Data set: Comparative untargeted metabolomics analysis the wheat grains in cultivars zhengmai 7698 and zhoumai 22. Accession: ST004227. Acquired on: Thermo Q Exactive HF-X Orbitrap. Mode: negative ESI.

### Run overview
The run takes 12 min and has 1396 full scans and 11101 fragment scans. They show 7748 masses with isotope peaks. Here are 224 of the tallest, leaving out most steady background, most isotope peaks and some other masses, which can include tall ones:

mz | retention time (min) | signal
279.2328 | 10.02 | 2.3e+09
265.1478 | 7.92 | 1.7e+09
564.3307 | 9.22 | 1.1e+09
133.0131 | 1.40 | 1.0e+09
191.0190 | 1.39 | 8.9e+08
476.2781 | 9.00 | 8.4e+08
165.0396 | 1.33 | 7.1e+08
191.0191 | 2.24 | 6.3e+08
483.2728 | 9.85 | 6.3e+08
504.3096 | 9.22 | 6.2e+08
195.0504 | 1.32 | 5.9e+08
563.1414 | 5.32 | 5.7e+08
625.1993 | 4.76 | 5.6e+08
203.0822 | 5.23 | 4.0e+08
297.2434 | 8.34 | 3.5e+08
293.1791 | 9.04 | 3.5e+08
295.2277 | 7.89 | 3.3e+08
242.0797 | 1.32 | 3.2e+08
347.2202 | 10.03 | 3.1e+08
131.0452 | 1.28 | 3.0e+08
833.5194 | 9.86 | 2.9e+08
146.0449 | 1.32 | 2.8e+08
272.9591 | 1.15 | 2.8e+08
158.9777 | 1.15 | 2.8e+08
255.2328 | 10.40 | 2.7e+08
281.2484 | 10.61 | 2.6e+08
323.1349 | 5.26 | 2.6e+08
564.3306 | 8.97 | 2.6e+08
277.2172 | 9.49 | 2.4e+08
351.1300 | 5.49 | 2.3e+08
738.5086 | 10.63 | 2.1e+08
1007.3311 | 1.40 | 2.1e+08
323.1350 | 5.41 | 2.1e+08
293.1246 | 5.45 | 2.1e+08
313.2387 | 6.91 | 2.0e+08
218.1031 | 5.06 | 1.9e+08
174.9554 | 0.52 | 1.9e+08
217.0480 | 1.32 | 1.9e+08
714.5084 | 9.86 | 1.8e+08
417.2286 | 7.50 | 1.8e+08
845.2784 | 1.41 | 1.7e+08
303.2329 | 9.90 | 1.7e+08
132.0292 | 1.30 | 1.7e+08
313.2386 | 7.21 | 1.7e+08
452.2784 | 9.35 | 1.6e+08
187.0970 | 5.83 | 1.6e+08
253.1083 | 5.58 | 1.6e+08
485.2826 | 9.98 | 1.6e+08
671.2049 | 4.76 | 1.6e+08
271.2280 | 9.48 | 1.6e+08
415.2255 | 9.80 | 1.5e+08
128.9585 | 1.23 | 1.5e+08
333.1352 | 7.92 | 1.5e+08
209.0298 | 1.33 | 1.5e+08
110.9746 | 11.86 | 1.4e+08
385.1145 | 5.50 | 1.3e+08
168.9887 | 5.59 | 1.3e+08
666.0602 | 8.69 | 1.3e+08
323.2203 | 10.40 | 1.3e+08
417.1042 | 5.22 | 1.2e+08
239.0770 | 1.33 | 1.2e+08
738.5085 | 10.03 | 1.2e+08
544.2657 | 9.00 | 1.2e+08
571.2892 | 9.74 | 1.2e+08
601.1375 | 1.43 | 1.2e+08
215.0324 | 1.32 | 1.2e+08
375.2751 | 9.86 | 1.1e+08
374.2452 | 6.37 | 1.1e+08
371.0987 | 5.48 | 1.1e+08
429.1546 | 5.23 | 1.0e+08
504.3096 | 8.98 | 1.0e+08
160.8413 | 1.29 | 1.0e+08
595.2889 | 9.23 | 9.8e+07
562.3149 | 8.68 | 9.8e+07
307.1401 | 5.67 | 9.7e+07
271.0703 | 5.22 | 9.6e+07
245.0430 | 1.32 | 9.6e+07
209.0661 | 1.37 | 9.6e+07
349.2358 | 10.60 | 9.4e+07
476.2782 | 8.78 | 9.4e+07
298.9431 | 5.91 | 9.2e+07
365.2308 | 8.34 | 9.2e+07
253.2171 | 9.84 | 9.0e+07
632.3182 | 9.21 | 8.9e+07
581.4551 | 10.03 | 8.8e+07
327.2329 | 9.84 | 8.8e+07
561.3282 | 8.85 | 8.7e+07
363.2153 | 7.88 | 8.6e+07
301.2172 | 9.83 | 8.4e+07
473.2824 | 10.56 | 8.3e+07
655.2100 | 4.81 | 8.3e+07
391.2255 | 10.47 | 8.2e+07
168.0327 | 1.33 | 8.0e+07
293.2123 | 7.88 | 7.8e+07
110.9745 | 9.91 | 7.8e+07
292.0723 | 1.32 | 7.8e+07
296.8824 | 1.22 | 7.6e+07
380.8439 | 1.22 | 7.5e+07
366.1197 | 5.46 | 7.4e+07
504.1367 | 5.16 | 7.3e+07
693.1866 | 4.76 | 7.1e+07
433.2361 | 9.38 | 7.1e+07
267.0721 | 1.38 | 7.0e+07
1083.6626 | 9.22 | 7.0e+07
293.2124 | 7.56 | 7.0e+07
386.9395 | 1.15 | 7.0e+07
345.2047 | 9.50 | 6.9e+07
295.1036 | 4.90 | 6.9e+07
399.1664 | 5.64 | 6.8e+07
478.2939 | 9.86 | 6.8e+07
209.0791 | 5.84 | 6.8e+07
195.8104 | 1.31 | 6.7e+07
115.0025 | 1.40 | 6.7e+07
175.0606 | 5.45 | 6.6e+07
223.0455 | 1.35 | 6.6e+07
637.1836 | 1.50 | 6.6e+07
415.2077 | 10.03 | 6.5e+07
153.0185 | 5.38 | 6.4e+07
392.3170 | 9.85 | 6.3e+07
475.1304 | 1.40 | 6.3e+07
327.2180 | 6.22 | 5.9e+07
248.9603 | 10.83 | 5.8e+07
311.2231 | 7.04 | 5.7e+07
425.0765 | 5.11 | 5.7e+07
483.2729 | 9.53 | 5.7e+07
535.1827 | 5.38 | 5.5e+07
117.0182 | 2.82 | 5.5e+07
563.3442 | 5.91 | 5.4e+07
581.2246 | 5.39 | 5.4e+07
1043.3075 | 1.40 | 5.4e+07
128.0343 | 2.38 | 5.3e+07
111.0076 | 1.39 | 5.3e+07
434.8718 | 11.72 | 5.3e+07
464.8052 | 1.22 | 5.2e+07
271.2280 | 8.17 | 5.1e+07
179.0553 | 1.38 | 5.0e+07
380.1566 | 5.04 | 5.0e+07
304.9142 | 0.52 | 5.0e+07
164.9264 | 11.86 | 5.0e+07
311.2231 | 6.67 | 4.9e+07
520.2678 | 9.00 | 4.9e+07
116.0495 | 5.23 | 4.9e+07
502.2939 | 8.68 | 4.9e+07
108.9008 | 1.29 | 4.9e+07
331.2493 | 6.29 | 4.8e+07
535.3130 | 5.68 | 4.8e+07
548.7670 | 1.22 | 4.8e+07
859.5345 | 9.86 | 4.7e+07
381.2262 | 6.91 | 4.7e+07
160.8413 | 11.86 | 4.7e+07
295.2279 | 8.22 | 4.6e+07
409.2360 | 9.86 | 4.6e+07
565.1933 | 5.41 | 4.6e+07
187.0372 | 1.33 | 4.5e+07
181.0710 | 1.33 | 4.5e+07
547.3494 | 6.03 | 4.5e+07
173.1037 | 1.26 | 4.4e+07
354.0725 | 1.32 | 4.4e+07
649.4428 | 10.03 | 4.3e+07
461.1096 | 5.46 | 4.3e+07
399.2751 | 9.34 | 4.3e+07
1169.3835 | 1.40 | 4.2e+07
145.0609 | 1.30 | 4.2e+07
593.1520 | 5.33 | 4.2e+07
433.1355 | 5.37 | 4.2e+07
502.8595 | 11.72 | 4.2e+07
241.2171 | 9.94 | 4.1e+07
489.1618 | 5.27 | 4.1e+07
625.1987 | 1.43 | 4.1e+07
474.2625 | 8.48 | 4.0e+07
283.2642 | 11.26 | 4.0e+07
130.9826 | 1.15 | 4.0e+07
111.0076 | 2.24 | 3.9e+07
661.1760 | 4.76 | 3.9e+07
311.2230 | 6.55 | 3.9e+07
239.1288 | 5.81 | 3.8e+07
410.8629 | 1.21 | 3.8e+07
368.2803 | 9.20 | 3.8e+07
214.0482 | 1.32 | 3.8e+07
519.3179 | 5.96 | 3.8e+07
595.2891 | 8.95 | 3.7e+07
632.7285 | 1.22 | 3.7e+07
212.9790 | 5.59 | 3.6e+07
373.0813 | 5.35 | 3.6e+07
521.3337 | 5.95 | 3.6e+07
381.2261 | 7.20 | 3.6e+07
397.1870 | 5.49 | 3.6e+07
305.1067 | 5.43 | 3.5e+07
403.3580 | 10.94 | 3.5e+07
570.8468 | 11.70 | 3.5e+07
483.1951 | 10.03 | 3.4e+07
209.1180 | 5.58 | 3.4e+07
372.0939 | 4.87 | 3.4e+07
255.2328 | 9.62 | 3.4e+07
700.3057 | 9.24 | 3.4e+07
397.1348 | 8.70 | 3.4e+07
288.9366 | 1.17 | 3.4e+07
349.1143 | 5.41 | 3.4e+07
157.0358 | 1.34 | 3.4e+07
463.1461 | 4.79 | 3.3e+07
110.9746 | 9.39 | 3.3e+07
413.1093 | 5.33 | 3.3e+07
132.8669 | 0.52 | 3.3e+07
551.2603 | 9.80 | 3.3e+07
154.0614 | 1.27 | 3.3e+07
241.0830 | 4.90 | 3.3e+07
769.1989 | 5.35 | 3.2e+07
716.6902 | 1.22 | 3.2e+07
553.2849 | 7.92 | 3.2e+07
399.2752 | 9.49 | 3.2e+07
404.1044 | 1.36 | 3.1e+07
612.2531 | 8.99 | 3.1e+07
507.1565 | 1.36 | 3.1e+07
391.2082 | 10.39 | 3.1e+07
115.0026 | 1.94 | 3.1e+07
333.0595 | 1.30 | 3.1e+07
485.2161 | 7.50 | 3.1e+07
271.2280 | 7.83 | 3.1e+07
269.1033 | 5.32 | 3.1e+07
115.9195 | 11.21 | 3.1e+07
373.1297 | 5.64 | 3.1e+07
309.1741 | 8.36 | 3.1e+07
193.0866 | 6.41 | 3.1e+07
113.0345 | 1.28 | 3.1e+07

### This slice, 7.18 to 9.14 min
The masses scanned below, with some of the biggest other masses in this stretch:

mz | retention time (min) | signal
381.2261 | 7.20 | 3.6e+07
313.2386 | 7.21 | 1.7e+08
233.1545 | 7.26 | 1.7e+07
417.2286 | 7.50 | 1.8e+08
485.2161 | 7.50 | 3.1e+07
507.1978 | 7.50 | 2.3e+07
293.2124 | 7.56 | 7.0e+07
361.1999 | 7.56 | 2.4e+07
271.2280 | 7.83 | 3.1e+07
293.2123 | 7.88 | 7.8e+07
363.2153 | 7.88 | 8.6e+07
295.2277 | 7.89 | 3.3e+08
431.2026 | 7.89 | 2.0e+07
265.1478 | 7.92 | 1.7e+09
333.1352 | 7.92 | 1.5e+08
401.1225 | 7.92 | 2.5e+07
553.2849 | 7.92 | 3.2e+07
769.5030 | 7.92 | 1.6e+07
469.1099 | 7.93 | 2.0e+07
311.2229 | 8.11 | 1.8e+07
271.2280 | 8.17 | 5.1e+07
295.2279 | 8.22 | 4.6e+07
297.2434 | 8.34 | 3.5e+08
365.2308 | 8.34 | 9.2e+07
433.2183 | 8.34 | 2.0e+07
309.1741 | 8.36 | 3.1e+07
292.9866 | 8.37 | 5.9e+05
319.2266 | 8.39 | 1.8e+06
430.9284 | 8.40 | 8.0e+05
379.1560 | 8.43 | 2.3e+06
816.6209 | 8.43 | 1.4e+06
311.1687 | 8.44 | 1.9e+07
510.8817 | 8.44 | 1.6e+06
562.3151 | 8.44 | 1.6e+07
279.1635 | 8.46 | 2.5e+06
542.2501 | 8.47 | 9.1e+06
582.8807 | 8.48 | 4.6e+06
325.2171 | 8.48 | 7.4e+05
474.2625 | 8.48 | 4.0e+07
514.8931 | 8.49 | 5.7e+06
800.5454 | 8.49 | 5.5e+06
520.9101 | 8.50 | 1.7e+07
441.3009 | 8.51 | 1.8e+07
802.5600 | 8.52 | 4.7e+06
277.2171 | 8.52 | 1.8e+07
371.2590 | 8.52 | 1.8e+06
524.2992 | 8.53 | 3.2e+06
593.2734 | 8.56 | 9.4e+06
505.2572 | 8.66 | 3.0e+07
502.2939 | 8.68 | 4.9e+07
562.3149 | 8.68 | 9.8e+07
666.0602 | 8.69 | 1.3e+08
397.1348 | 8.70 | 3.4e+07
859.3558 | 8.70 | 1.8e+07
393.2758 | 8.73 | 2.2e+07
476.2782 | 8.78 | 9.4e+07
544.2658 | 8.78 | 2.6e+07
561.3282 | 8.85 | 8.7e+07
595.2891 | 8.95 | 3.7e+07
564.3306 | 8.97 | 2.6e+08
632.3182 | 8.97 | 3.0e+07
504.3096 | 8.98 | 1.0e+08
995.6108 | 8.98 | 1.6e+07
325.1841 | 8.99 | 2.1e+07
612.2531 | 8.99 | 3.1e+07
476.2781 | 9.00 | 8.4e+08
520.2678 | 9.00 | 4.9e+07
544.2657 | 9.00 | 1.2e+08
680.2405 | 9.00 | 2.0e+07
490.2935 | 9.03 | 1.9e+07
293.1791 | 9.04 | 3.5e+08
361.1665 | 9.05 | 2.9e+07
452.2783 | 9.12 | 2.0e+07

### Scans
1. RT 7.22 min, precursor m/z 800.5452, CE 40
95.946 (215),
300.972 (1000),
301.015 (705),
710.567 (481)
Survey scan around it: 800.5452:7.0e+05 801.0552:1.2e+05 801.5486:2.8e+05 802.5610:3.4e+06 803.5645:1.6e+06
Best ion formula, uncertain: C43H79NO10P-. Some main peaks are unassigned, so the spectrum may be mixed.

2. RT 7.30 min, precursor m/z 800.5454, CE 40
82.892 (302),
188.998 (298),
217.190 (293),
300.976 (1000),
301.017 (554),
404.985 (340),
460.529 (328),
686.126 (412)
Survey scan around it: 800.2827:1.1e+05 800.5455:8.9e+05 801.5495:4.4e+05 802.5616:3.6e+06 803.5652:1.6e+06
Best ion formula, uncertain: C43H79NO10P-.

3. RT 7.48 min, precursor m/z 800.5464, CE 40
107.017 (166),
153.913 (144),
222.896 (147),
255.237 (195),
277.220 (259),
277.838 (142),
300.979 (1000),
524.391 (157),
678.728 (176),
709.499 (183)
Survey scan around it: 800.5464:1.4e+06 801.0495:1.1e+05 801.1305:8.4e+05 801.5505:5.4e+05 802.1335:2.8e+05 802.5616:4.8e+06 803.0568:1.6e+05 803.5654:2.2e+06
Best ion formula, uncertain: C43H79NO10P-.

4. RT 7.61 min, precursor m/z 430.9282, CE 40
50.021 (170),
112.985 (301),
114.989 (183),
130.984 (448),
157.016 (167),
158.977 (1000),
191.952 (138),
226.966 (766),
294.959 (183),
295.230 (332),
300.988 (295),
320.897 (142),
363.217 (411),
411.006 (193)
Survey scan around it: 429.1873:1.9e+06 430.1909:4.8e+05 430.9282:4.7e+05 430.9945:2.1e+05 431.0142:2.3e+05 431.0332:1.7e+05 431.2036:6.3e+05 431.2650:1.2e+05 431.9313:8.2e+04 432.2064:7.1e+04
Likely inorganic or metal-containing ion. The spectrum may be mixed.

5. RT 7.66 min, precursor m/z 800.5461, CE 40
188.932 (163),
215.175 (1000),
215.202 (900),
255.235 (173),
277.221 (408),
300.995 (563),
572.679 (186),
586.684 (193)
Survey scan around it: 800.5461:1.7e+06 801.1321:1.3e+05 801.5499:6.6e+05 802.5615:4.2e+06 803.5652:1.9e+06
Best ion formula, uncertain: C43H79NO10P-. Some main peaks are unassigned, so the spectrum may be mixed.

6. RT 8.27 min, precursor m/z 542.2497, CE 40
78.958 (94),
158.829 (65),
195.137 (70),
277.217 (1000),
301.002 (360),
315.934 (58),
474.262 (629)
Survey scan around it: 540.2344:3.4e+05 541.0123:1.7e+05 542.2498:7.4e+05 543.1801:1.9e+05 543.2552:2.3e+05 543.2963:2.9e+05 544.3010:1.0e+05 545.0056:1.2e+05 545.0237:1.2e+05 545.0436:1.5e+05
Best ion formula, uncertain: C24H42NNaO9P-. This ion alone may not settle the call.

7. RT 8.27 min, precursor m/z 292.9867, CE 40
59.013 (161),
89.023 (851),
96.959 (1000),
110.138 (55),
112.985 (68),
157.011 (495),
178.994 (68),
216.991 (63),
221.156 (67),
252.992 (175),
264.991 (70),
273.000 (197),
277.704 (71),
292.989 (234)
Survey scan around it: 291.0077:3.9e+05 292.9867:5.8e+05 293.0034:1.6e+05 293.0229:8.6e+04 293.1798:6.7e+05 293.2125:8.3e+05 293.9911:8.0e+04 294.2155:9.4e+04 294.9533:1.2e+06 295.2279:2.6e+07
Unassigned. The spectrum may be mixed.

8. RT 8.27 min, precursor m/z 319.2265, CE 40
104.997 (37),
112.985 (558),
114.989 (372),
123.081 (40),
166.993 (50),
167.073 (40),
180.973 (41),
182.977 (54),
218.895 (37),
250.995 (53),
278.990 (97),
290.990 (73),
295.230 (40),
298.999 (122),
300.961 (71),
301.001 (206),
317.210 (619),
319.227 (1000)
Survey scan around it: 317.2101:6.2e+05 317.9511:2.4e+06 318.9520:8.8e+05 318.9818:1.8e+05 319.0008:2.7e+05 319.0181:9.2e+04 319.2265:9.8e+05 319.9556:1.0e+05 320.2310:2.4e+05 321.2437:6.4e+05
Best ion formula, uncertain: C20H31O3-. The spectrum may be mixed.

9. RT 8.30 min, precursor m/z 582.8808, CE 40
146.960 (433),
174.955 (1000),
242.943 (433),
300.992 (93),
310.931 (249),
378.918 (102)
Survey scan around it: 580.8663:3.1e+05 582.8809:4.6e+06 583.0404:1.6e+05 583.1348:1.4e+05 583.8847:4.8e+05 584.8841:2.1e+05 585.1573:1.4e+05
Likely inorganic or metal-containing ion.

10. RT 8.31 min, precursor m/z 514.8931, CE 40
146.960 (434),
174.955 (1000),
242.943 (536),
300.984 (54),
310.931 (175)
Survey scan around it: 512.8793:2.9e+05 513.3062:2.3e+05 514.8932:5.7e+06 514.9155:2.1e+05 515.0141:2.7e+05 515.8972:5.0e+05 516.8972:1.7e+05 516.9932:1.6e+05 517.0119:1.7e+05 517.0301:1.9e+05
Likely inorganic or metal-containing ion.

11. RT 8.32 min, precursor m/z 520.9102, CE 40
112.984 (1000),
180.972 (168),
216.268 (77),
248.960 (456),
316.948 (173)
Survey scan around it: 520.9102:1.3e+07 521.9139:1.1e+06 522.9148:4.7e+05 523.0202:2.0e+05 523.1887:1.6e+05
Likely inorganic or metal-containing ion.

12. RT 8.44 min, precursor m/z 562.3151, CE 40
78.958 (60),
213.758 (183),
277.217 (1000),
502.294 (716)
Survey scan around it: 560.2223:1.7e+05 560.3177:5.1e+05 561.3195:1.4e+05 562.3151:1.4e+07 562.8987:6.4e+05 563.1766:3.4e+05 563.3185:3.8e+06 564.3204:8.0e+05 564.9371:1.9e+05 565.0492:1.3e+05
Lipid: LPC 18:3 (C26H48NO7P, [M+HCOO]-).
Fragment ions: m/z 78.958 O3P-

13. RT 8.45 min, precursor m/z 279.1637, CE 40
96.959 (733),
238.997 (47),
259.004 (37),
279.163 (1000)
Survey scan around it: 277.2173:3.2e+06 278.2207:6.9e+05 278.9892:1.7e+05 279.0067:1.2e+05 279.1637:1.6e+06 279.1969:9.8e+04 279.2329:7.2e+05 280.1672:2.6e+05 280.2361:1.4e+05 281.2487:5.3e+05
Ion C13H27O4S-, likely [M-H]- of C13H28O4S; structure open. Likely class: Organic sulfuric acids and derivatives.
Candidates for C13H28O4S [M-H]-, with the chance of each: tridecyl hydrogen sulfate, CCCCCCCCCCCCCOS(=O)(=O)O 0.19; 2-methyldodecyl hydrogen sulfate, CCCCCCCCCCC(C)COS(=O)(=O)O 0.03; not listed 0.78
Fragment ions: m/z 96.959 HO4S- (loss of C13H26); m/z 279.163 precursor

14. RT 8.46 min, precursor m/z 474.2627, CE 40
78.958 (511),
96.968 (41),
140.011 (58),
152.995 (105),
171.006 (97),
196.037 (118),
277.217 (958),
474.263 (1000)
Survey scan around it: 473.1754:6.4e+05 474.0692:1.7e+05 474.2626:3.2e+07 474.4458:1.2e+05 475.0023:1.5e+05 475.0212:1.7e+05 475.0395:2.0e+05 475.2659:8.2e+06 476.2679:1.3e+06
LPE 18:3, C23H42NO7P, [M-H]-; lysophosphatidylethanolamine by its class-specific fragments.
Fragment ions: m/z 78.958 O3P-; m/z 96.968 H2O4P-; m/z 140.011 C2H7NO4P-; m/z 152.995 C3H6O5P-; m/z 171.006 C3H8O6P-; m/z 196.037 C5H11NO5P-; m/z 474.263 precursor

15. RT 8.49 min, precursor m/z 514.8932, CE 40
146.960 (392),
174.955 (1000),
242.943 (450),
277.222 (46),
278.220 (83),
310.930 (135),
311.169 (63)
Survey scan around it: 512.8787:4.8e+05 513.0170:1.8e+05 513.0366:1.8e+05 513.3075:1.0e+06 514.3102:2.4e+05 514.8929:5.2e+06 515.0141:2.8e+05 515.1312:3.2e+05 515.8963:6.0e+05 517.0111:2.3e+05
Likely inorganic or metal-containing ion.

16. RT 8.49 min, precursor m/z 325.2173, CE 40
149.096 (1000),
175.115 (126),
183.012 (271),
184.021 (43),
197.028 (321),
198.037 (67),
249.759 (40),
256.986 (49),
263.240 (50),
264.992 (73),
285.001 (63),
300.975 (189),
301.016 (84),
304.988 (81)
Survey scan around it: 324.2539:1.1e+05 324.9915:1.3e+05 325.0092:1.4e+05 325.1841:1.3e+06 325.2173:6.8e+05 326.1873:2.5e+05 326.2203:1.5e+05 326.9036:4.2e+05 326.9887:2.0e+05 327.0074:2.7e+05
Ion C22H29O2-, likely [M-H]- of C22H30O2; structure open. The spectrum may be mixed.
Fragment ions: m/z 149.096 C10H13O- (loss of C12H16O)

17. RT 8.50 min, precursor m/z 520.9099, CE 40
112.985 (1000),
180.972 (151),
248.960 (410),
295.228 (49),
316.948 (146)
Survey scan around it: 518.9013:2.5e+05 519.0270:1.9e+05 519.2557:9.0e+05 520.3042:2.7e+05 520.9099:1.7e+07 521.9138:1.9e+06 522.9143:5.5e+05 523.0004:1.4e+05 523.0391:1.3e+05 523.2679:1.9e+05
Likely inorganic or metal-containing ion.

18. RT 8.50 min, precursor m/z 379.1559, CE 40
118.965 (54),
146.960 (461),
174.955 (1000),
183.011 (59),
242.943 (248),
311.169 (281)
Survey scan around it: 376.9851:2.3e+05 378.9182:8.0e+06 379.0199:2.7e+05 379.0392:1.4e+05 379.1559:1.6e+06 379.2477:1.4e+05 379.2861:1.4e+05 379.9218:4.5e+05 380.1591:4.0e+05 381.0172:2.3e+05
Best ion formula, uncertain: C18H28NaO5S-. This ion alone may not settle the call. Some main peaks are unassigned, so the spectrum may be mixed. The spectrum may be mixed.

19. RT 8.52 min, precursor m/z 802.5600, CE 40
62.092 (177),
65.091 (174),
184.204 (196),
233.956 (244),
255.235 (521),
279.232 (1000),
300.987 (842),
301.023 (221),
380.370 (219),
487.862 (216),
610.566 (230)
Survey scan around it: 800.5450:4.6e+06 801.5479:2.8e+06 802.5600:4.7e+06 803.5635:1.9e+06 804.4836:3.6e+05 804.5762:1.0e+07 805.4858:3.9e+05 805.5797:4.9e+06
[M+HCOO]- of PC 34:2, C42H80NO8P.

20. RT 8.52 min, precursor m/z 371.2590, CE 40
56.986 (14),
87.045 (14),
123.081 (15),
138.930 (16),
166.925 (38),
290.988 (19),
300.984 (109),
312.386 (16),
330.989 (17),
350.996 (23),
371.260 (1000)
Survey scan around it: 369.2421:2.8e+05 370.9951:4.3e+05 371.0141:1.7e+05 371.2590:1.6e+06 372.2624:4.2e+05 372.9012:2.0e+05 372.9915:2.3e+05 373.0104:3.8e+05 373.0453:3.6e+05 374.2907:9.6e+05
Unassigned.

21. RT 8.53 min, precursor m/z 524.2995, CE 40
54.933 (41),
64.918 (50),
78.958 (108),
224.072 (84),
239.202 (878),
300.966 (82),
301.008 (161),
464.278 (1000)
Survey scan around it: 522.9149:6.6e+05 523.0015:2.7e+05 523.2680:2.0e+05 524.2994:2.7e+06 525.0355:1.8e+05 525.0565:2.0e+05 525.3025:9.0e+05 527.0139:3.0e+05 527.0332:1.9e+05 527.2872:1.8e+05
Lipid: LPC 15:1 (C23H46NO7P, [M+HCOO]-). The chain is known only by its carbons and double bonds.
Fragment ions: m/z 78.958 O3P-

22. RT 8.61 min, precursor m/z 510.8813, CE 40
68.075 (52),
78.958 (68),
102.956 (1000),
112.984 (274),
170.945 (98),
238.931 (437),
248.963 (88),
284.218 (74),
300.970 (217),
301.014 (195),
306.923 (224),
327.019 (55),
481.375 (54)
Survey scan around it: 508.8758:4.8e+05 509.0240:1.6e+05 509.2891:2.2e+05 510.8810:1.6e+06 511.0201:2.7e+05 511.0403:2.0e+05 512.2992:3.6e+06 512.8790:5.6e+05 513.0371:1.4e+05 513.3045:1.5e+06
Likely inorganic or metal-containing ion.

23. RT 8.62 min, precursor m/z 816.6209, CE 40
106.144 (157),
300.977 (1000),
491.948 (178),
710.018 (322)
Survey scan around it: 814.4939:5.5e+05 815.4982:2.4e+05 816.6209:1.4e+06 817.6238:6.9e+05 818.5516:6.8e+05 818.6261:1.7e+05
Best ion formula, uncertain: C45H86NO11-. This ion alone may not settle the call. Some main peaks are unassigned, so the spectrum may be mixed.

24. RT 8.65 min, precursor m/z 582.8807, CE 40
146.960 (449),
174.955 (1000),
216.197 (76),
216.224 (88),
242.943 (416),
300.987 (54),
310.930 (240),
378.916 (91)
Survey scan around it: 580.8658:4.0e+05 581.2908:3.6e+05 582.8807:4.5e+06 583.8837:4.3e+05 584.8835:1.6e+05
Likely inorganic or metal-containing ion.

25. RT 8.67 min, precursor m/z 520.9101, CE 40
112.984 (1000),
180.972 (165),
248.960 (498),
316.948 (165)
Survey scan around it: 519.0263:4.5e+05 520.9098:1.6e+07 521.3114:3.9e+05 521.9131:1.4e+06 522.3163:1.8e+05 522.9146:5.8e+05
Likely inorganic or metal-containing ion.

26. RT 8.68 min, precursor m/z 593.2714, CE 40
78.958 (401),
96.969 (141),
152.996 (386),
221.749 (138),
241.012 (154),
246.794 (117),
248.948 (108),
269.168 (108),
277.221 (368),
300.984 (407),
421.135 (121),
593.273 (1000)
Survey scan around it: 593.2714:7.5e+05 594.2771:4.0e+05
The ion is C27H46O12P-. A better scan would help confirm this.

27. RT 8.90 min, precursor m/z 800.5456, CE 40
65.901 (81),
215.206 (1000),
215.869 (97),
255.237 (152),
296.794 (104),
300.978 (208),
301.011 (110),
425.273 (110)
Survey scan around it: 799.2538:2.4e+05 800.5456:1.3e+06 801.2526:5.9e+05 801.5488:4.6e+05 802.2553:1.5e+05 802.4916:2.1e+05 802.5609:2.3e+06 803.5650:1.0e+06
Best ion formula, uncertain: C43H79NO10P-. Some main peaks are unassigned, so the spectrum may be mixed.

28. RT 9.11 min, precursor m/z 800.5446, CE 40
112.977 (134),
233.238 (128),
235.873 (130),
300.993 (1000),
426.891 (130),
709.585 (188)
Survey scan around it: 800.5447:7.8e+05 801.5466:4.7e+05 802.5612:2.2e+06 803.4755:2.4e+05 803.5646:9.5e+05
Best ion formula, uncertain: C43H79NO10P-.

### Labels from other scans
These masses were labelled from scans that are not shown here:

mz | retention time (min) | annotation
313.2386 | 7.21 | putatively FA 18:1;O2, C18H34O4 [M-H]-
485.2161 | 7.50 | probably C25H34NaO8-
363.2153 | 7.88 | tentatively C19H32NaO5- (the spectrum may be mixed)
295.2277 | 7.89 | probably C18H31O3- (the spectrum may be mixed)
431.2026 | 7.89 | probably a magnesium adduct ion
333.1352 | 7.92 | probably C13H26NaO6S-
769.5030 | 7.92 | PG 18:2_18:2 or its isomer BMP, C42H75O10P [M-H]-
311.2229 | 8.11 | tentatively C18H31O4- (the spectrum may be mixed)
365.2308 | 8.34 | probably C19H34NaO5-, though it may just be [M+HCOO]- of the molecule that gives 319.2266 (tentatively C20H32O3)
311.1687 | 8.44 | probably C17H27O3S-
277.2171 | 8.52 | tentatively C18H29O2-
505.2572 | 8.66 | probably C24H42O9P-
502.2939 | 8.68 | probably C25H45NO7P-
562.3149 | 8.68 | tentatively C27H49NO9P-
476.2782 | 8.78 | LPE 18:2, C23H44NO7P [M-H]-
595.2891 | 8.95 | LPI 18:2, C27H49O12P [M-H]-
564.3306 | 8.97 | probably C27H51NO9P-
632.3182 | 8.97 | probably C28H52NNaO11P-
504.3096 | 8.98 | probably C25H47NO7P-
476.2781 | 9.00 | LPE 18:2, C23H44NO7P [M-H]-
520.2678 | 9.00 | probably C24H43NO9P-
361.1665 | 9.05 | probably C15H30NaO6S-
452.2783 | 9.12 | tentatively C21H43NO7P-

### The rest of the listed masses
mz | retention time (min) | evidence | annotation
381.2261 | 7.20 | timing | probably [M-H+HCOONa]- of the molecule that gives 313.2386 (putatively FA 18:1;O2)
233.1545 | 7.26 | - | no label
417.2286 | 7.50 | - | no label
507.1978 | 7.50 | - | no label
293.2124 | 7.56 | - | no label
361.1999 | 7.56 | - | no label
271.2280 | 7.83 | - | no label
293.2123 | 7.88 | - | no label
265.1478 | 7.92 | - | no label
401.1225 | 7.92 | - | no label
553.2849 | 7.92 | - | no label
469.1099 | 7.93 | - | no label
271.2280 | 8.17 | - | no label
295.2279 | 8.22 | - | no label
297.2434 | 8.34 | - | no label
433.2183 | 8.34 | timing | probably [M+CF3COO]- of the molecule that gives 319.2266 (tentatively C20H32O3)
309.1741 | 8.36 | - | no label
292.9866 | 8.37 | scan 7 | no label
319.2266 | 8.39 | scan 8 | tentatively C20H31O3- (the spectrum may be mixed), which with 433.2183 fits [M-H]- of C20H32O3
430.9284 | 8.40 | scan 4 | probably an inorganic or metal-containing ion
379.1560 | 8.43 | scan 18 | tentatively C18H28NaO5S- (the spectrum may be mixed)
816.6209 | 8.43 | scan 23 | tentatively C45H86NO11- (the spectrum may be mixed)
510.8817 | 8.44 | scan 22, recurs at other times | probably an inorganic or metal-containing ion (perhaps background, or a peak's tail)
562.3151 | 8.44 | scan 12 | LPC 18:3, C26H48NO7P [M+HCOO]-
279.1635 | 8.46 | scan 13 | probably C13H28O4S [M-H]-
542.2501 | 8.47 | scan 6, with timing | probably [M-H+HCOONa]- of the molecule that gives 474.2625 (LPE 18:3)
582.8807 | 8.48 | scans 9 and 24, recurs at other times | probably an inorganic or metal-containing ion (perhaps background, or a peak's tail)
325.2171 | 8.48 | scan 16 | probably C22H30O2 [M-H]- (the spectrum may be mixed)
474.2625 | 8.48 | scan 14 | LPE 18:3, C23H42NO7P [M-H]-
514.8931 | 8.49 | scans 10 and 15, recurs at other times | probably an inorganic or metal-containing ion (perhaps background, or a peak's tail)
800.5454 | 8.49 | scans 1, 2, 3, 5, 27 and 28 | tentatively C43H79NO10P- (the spectrum may be mixed)
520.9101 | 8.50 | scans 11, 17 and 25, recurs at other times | probably an inorganic or metal-containing ion (perhaps background, or a peak's tail)
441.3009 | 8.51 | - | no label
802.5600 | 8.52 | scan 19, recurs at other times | likely PC 34:2, C42H80NO8P [M+HCOO]- (perhaps background, or a peak's tail)
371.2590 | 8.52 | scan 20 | no label
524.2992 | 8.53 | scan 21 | LPC 15:1, C23H46NO7P [M+HCOO]-
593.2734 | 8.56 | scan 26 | probably C27H46O12P-
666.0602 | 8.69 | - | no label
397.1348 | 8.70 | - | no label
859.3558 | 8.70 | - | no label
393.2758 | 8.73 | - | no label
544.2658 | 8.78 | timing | probably [M-H+HCOONa]- of the molecule that gives 476.2782 (LPE 18:2)
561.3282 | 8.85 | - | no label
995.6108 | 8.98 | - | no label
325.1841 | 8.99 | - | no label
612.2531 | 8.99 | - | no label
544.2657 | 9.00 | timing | probably [M-H+HCOONa]- of the molecule that gives 476.2781 (LPE 18:2)
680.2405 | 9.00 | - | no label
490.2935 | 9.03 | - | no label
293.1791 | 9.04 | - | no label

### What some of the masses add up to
- At 7.21 min, 2 masses probably come from one molecule, putatively FA 18:1;O2 (C18H34O4): 313.2386 [M-H]- and 381.2261 [M-H+HCOONa]-.
- At 8.39 min, 2 masses probably come from one molecule, C20H32O3: 319.2266 [M-H]- and 433.2183 [M+CF3COO]-.
- At 8.48 min, 2 masses probably come from one molecule, LPE 18:3 (C23H42NO7P): 474.2625 [M-H]- and 542.2501 [M-H+HCOONa]-.
- At 8.78 min, 2 masses probably come from one molecule, LPE 18:2 (C23H44NO7P): 476.2782 [M-H]- and 544.2658 [M-H+HCOONa]-.
- At 9.00 min, 2 masses probably come from one molecule, LPE 18:2 (C23H44NO7P): 476.2781 [M-H]- and 544.2657 [M-H+HCOONa]-.